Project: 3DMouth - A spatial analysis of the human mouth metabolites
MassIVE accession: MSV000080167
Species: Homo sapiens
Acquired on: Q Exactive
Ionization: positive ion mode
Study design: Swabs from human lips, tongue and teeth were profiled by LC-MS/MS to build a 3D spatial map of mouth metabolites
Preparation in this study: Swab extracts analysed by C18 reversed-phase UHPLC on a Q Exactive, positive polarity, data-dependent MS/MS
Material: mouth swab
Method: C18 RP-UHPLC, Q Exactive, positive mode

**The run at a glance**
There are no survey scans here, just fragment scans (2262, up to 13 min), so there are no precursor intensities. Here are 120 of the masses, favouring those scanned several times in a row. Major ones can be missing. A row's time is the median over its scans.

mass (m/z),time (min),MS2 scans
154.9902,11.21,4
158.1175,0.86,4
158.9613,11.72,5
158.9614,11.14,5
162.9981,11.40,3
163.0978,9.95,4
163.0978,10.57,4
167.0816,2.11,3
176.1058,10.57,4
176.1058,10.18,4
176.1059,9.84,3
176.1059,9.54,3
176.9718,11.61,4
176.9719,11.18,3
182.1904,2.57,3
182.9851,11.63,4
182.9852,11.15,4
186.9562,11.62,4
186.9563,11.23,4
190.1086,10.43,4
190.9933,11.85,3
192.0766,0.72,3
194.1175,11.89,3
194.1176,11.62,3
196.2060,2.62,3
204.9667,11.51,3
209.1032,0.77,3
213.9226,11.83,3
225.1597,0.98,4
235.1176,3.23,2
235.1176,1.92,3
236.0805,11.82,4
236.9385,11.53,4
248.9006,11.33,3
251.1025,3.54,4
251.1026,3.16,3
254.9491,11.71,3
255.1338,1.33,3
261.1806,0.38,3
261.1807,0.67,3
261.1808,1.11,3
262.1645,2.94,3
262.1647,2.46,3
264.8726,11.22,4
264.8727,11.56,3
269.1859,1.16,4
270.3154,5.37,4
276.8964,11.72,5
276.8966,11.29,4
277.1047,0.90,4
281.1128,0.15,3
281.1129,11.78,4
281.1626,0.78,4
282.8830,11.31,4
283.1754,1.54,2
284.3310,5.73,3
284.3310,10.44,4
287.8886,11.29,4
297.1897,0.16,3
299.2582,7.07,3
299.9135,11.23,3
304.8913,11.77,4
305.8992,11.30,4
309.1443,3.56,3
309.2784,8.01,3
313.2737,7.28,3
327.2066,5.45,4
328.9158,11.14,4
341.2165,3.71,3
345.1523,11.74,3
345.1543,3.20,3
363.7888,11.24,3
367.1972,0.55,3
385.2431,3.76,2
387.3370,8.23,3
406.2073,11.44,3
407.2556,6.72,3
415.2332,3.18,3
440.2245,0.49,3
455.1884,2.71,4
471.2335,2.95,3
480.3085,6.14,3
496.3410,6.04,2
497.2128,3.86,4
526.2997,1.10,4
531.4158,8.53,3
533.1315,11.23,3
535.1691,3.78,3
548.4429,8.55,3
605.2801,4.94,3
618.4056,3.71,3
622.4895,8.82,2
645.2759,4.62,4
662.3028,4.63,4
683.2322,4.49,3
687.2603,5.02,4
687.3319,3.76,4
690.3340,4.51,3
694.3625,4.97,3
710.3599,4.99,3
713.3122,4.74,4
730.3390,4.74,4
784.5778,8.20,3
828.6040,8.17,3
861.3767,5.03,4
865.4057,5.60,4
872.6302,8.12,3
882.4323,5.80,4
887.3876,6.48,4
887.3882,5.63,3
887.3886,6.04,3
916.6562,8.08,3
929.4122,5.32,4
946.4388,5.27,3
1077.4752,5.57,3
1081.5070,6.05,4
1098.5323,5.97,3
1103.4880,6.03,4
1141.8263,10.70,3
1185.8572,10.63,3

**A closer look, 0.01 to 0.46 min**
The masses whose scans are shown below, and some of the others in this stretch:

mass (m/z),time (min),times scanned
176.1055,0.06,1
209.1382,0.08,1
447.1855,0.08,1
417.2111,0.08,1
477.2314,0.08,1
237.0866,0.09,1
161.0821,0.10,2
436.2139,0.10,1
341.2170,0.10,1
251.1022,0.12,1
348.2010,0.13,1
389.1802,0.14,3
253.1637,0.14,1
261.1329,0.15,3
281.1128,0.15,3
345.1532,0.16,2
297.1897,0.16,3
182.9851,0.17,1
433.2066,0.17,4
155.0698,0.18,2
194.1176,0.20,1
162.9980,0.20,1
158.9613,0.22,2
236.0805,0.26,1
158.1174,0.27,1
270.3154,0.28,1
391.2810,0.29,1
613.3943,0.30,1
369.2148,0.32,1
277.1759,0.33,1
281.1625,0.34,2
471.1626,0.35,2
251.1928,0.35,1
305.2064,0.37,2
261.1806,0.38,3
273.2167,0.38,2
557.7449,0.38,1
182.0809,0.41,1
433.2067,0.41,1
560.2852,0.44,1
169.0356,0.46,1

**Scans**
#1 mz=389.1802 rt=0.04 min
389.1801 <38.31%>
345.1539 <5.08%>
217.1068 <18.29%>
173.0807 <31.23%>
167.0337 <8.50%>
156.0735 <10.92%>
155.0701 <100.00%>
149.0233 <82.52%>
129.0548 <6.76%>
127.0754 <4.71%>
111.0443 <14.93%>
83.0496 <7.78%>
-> [M+H]+ of C18H28O9; best candidate, uncertain: 1,4,7,14,17-pentaoxacyclotricosane-8,13,18,23-tetrone, O=C1CCCCC(=O)OCCOC(=O)CCCCC(=O)OCCOCCO1. Estimated probability 0.65.
Chance of each structure for C18H28O9 [M+H]+:
1,4,7,14,17-pentaoxacyclotricosane-8,13,18,23-tetrone, O=C1CCCCC(=O)OCCOC(=O)CCCCC(=O)OCCOCCO1 (0.65)
other (0.35)
Assigned peaks:
389.1801 C18H29O9+ (precursor)
345.1539 C16H25O8+ (loss of C2H4O)
217.1068 C10H17O5+
167.0337 C8H7O4+
149.0233 C8H5O3+
129.0548 C6H9O3+
127.0754 C7H11O2+
111.0443 C6H7O2+
83.0496 C5H7O+

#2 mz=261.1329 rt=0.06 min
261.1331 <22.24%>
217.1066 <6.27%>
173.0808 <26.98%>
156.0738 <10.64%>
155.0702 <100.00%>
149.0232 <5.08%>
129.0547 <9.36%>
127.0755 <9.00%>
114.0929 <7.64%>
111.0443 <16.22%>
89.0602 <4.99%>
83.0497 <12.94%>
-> Probably not a sample metabolite as such: magnesium adduct ion, MgC12H19N3O2+. Estimated probability 0.65.

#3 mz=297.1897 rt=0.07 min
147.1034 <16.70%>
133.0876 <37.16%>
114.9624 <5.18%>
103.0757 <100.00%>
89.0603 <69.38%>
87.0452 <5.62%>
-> Tentatively hexaethylene glycol monomethyl ether, COCCOCCOCCOCCOCCOCCO or a related isomer (C13H28O7, [M+H]+). Estimated probability 0.52. Likely class: Organooxygen compounds.
Chance of each structure for C13H28O7 [M+H]+:
hexaethylene glycol monomethyl ether, COCCOCCOCCOCCOCCOCCO (0.44)
other (0.56)
Assigned peaks:
103.0757 C5H11O2+
89.0603 C4H9O2+
87.0452 C4H7O2+

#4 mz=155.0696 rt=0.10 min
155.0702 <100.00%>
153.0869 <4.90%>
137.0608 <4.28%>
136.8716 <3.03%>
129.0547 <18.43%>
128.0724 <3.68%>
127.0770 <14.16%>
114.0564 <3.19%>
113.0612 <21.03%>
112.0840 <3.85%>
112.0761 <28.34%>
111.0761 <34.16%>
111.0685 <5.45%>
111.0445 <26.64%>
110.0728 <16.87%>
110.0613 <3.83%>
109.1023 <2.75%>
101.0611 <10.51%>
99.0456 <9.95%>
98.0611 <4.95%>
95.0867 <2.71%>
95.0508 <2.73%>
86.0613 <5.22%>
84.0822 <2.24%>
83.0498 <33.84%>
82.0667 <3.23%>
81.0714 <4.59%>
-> Ion formula C8H11O3+; adduct and structure open. A better scan would help confirm this.

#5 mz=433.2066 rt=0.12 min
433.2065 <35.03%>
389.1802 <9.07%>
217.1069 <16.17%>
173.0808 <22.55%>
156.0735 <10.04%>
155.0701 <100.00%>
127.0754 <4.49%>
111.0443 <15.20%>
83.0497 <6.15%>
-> [M+H]+ of C20H32O10; best candidate, uncertain: 1,4,7,14,17,20-hexaoxacyclohexacosane-8,13,21,26-tetrone, O=C1CCCCC(=O)OCCOCCOC(=O)CCCCC(=O)OCCOCCO1. Estimated probability 0.67. Likely class: Carboxylic acids and derivatives.
Chance of each structure for C20H32O10 [M+H]+:
1,4,7,14,17,20-hexaoxacyclohexacosane-8,13,21,26-tetrone, O=C1CCCCC(=O)OCCOCCOC(=O)CCCCC(=O)OCCOCCO1 (0.67)
other (0.33)
Assigned peaks:
433.2065 C20H33O10+ (precursor)
389.1802 C18H29O9+ (loss of C2H4O)
217.1069 C10H17O5+
127.0754 C7H11O2+
111.0443 C6H7O2+
83.0497 C5H7O+

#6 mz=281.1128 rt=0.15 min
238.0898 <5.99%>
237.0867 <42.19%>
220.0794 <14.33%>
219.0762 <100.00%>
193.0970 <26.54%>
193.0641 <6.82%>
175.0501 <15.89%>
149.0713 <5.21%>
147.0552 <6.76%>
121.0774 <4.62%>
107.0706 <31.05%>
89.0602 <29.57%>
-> Tentative formulas, best first: C13H17N2O5+ 0.79. If right, neutral C13H16N2O5, [M+H]+. Under C13H17N2O5+: peaks explained: 237.0867 C11H13N2O4+, 219.0762 C11H11N2O3+, 193.0970 C10H13N2O2+, 175.0501 C9H7N2O2+, 149.0713 C8H9N2O+, 147.0552 C8H7N2O+, 107.0706 C4H11O3+, 89.0602 C4H9O2+. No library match.

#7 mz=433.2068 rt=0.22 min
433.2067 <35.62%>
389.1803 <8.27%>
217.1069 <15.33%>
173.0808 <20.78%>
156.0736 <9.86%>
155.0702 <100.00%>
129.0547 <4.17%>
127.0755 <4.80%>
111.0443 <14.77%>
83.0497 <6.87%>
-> [M+H]+ of C20H32O10; best candidate, uncertain: 1,4,7,14,17,20-hexaoxacyclohexacosane-8,13,21,26-tetrone, O=C1CCCCC(=O)OCCOCCOC(=O)CCCCC(=O)OCCOCCO1. Estimated probability 0.67. Likely class: Carboxylic acids and derivatives.
Chance of each structure for C20H32O10 [M+H]+:
1,4,7,14,17,20-hexaoxacyclohexacosane-8,13,21,26-tetrone, O=C1CCCCC(=O)OCCOCCOC(=O)CCCCC(=O)OCCOCCO1 (0.67)
other (0.33)
Assigned peaks:
433.2067 C20H33O10+ (precursor)
389.1803 C18H29O9+ (loss of C2H4O)
217.1069 C10H17O5+
129.0547 C6H9O3+
127.0755 C7H11O2+
111.0443 C6H7O2+
83.0497 C5H7O+

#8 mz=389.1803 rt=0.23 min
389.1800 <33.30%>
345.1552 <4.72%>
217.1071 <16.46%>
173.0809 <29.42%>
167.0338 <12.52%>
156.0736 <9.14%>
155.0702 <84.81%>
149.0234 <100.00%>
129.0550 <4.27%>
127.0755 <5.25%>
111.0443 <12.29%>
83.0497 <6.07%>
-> [M+H]+ of C18H28O9; best candidate, uncertain: 1,4,7,14,17-pentaoxacyclotricosane-8,13,18,23-tetrone, O=C1CCCCC(=O)OCCOC(=O)CCCCC(=O)OCCOCCO1. Estimated probability 0.65.
Chance of each structure for C18H28O9 [M+H]+:
1,4,7,14,17-pentaoxacyclotricosane-8,13,18,23-tetrone, O=C1CCCCC(=O)OCCOC(=O)CCCCC(=O)OCCOCCO1 (0.65)
other (0.35)
Assigned peaks:
389.1800 C18H29O9+ (precursor)
345.1552 C16H25O8+ (loss of C2H4O)
217.1071 C10H17O5+
167.0338 C8H7O4+
149.0234 C8H5O3+
129.0550 C6H9O3+
127.0755 C7H11O2+
111.0443 C6H7O2+
83.0497 C5H7O+

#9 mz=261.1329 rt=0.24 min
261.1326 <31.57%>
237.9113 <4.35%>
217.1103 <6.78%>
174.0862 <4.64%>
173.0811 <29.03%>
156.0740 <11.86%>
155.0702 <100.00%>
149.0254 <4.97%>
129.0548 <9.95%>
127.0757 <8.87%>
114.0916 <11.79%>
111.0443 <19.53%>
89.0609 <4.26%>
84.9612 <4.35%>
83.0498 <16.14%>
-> Probably not a sample metabolite as such: magnesium adduct ion, MgC12H19N3O2+. Estimated probability 0.65.

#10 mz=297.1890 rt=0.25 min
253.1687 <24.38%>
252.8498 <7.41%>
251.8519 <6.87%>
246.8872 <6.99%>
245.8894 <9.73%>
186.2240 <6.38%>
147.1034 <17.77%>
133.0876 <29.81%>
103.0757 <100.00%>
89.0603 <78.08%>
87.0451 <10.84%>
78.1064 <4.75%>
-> Likely formula C13H28O7 ([M+H]+, ion C13H29O7+). Estimated probability 0.88. Likely class: Organooxygen compounds. A better scan would help confirm this.
Chance of each structure for C13H28O7 [M+H]+:
hexaethylene glycol monomethyl ether, COCCOCCOCCOCCOCCOCCO (0.38)
other (0.62)
Assigned peaks:
103.0757 C5H11O2+
89.0603 C4H9O2+
87.0451 C4H7O2+

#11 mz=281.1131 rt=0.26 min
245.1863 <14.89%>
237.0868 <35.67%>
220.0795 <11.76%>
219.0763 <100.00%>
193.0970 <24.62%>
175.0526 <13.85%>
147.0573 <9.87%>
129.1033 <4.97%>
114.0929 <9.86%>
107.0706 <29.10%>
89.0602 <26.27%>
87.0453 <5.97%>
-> Ion formula probably C13H17N2O5+. A better scan would help confirm this. Estimated probability 0.65.
Chance of each structure for C13H18N2O6 [M+H-H2O]+:
Cc1ccc(NC(=O)OCCO)cc1NC(=O)OCCO (0.21)
other (0.79)
Assigned peaks:
237.0868 C11H13N2O4+ (loss of C2H4O)
219.0763 C11H11N2O3+ (loss of C2H6O2)
193.0970 C10H13N2O2+ (loss of C3H4O3)
129.1033 C6H13N2O+
107.0706 C4H11O3+
89.0602 C4H9O2+
87.0453 C4H7O2+

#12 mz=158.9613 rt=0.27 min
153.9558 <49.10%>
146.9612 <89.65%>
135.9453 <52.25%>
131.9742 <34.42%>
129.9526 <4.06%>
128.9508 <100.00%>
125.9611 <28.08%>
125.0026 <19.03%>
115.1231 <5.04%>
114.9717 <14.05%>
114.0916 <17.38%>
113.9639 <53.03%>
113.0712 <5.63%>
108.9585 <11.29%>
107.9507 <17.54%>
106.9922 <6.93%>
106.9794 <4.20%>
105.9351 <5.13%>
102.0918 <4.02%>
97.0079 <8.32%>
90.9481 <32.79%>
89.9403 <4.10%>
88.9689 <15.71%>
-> Reads as salt cluster ion. Estimated probability 0.80.

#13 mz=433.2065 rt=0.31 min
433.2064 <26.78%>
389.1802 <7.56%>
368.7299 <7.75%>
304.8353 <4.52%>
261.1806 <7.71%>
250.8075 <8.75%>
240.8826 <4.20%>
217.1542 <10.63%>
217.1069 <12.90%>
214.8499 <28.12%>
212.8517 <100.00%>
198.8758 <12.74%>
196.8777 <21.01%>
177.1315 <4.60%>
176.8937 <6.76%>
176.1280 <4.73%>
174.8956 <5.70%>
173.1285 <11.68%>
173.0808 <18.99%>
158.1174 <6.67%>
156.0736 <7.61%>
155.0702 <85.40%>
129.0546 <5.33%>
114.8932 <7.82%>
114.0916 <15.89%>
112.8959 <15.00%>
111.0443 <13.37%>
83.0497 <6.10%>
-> Ion formula probably C20H33O10+. A better scan would help confirm this. Some main peaks are unassigned, so the spectrum may be mixed.

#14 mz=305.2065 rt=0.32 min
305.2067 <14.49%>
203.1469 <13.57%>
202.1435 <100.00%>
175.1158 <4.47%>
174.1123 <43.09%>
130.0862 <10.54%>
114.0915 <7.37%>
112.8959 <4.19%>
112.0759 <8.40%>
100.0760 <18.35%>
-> Tentative formulas, best first: C14H29N2O5+ 0.86. If right, neutral C14H28N2O5, [M+H]+. Under C14H29N2O5+: assigned product ions: 202.1435 C10H20NO3+, 174.1123 C8H16NO3+, 130.0862 C6H12NO2+, 114.0915 C6H12NO+, 112.0759 C6H10NO+, 100.0760 C5H10NO+. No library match.

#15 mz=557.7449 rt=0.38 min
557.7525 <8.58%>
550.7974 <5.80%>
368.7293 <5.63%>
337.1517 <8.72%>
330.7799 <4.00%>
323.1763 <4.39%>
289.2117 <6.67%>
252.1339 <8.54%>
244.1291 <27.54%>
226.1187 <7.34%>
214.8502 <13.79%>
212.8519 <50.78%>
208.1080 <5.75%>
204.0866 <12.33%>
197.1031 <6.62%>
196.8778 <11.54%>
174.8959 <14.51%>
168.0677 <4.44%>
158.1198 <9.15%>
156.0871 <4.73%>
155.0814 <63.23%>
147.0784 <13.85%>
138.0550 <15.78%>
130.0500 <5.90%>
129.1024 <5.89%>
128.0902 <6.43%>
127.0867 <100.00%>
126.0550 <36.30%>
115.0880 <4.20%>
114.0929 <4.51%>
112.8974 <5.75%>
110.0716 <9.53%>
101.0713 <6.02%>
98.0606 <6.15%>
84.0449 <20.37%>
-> Small ions: 130.0500 C5H8NO3+, 101.0713 C4H9N2O+, 84.0449 C4H6NO+. Commonly read as 84.0449 (glutamate or glutamine fragment), though other structures fit. No formula scored well. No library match.

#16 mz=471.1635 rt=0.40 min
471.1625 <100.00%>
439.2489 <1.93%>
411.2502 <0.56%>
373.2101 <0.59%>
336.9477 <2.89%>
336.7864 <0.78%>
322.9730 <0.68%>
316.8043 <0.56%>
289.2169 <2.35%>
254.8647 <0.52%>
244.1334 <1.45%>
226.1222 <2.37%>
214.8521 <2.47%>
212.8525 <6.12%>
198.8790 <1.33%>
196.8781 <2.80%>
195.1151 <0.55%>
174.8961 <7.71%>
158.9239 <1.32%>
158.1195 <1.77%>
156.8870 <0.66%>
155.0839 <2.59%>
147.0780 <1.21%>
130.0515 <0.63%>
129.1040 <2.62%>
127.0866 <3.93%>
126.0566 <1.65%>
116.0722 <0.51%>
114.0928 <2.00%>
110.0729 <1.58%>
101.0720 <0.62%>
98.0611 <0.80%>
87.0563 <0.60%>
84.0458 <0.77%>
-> Small ions: 101.0720 C4H9N2O+, 98.0611 C5H8NO+, 87.0563 C3H7N2O+. No formula scored well. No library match.

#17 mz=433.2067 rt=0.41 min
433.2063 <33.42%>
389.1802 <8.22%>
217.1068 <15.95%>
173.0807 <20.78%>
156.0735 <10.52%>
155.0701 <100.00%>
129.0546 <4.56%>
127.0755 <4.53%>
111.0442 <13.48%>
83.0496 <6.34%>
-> [M+H]+ of C20H32O10; best candidate, uncertain: 1,4,7,14,17,20-hexaoxacyclohexacosane-8,13,21,26-tetrone, O=C1CCCCC(=O)OCCOCCOC(=O)CCCCC(=O)OCCOCCO1. Estimated probability 0.67. Likely class: Carboxylic acids and derivatives.
Chance of each structure for C20H32O10 [M+H]+:
1,4,7,14,17,20-hexaoxacyclohexacosane-8,13,21,26-tetrone, O=C1CCCCC(=O)OCCOCCOC(=O)CCCCC(=O)OCCOCCO1 (0.67)
other (0.33)
Assigned peaks:
433.2063 C20H33O10+ (precursor)
389.1802 C18H29O9+ (loss of C2H4O)
217.1068 C10H17O5+
129.0546 C6H9O3+
127.0755 C7H11O2+
111.0442 C6H7O2+
83.0496 C5H7O+

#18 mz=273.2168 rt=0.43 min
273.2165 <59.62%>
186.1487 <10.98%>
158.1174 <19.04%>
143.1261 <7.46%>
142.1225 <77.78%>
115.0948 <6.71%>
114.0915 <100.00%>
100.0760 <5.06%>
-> Tentative formulas, best first: C14H29N2O3+ 0.43. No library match.

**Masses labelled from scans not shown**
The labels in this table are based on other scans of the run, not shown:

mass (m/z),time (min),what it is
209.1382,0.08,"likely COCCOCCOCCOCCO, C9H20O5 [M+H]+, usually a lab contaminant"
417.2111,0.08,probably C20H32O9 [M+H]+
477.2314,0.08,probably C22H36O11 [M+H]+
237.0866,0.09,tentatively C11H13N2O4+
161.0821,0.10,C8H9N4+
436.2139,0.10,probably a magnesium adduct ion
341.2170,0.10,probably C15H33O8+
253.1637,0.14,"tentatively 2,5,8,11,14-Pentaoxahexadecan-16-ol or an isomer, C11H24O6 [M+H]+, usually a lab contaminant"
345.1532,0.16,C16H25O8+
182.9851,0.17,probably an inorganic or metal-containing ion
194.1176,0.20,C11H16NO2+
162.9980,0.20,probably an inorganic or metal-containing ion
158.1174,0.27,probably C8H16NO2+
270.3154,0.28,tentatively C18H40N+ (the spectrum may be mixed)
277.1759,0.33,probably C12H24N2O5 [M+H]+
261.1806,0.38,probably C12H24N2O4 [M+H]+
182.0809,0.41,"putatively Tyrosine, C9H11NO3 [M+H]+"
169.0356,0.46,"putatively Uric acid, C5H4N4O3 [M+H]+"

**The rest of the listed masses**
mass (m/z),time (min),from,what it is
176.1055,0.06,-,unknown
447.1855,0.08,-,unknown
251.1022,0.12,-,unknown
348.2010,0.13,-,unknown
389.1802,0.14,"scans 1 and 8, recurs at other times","tentatively 1,4,7,14,17-pentaoxacyclotricosane-8,13,18,23-tetrone, C18H28O9 [M+H]+, usually a lab contaminant (perhaps background, or a peak's tail)"
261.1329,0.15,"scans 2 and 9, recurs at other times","probably a magnesium adduct ion (perhaps background, or a peak's tail)"
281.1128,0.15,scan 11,tentatively C13H17N2O5+
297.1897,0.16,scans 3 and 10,"tentatively hexaethylene glycol monomethyl ether or an isomer, C13H28O7 [M+H]+, usually a lab contaminant"
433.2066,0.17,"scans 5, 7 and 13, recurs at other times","tentatively 1,4,7,14,17,20-hexaoxacyclohexacosane-8,13,21,26-tetrone, C20H32O10 [M+H]+, usually a lab contaminant (perhaps background, or a peak's tail)"
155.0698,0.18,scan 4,probably C8H11O3+
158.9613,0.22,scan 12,probably a salt cluster ion
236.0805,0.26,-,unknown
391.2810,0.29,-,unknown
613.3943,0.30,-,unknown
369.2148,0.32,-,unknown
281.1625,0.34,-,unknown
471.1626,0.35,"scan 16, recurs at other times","unknown (perhaps background, or a peak's tail)"
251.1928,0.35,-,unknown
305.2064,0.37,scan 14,unknown
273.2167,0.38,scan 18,unknown
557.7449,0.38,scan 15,unknown
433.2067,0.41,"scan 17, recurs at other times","tentatively 1,4,7,14,17,20-hexaoxacyclohexacosane-8,13,21,26-tetrone, C20H32O10 [M+H]+, usually a lab contaminant (perhaps background, or a peak's tail)"
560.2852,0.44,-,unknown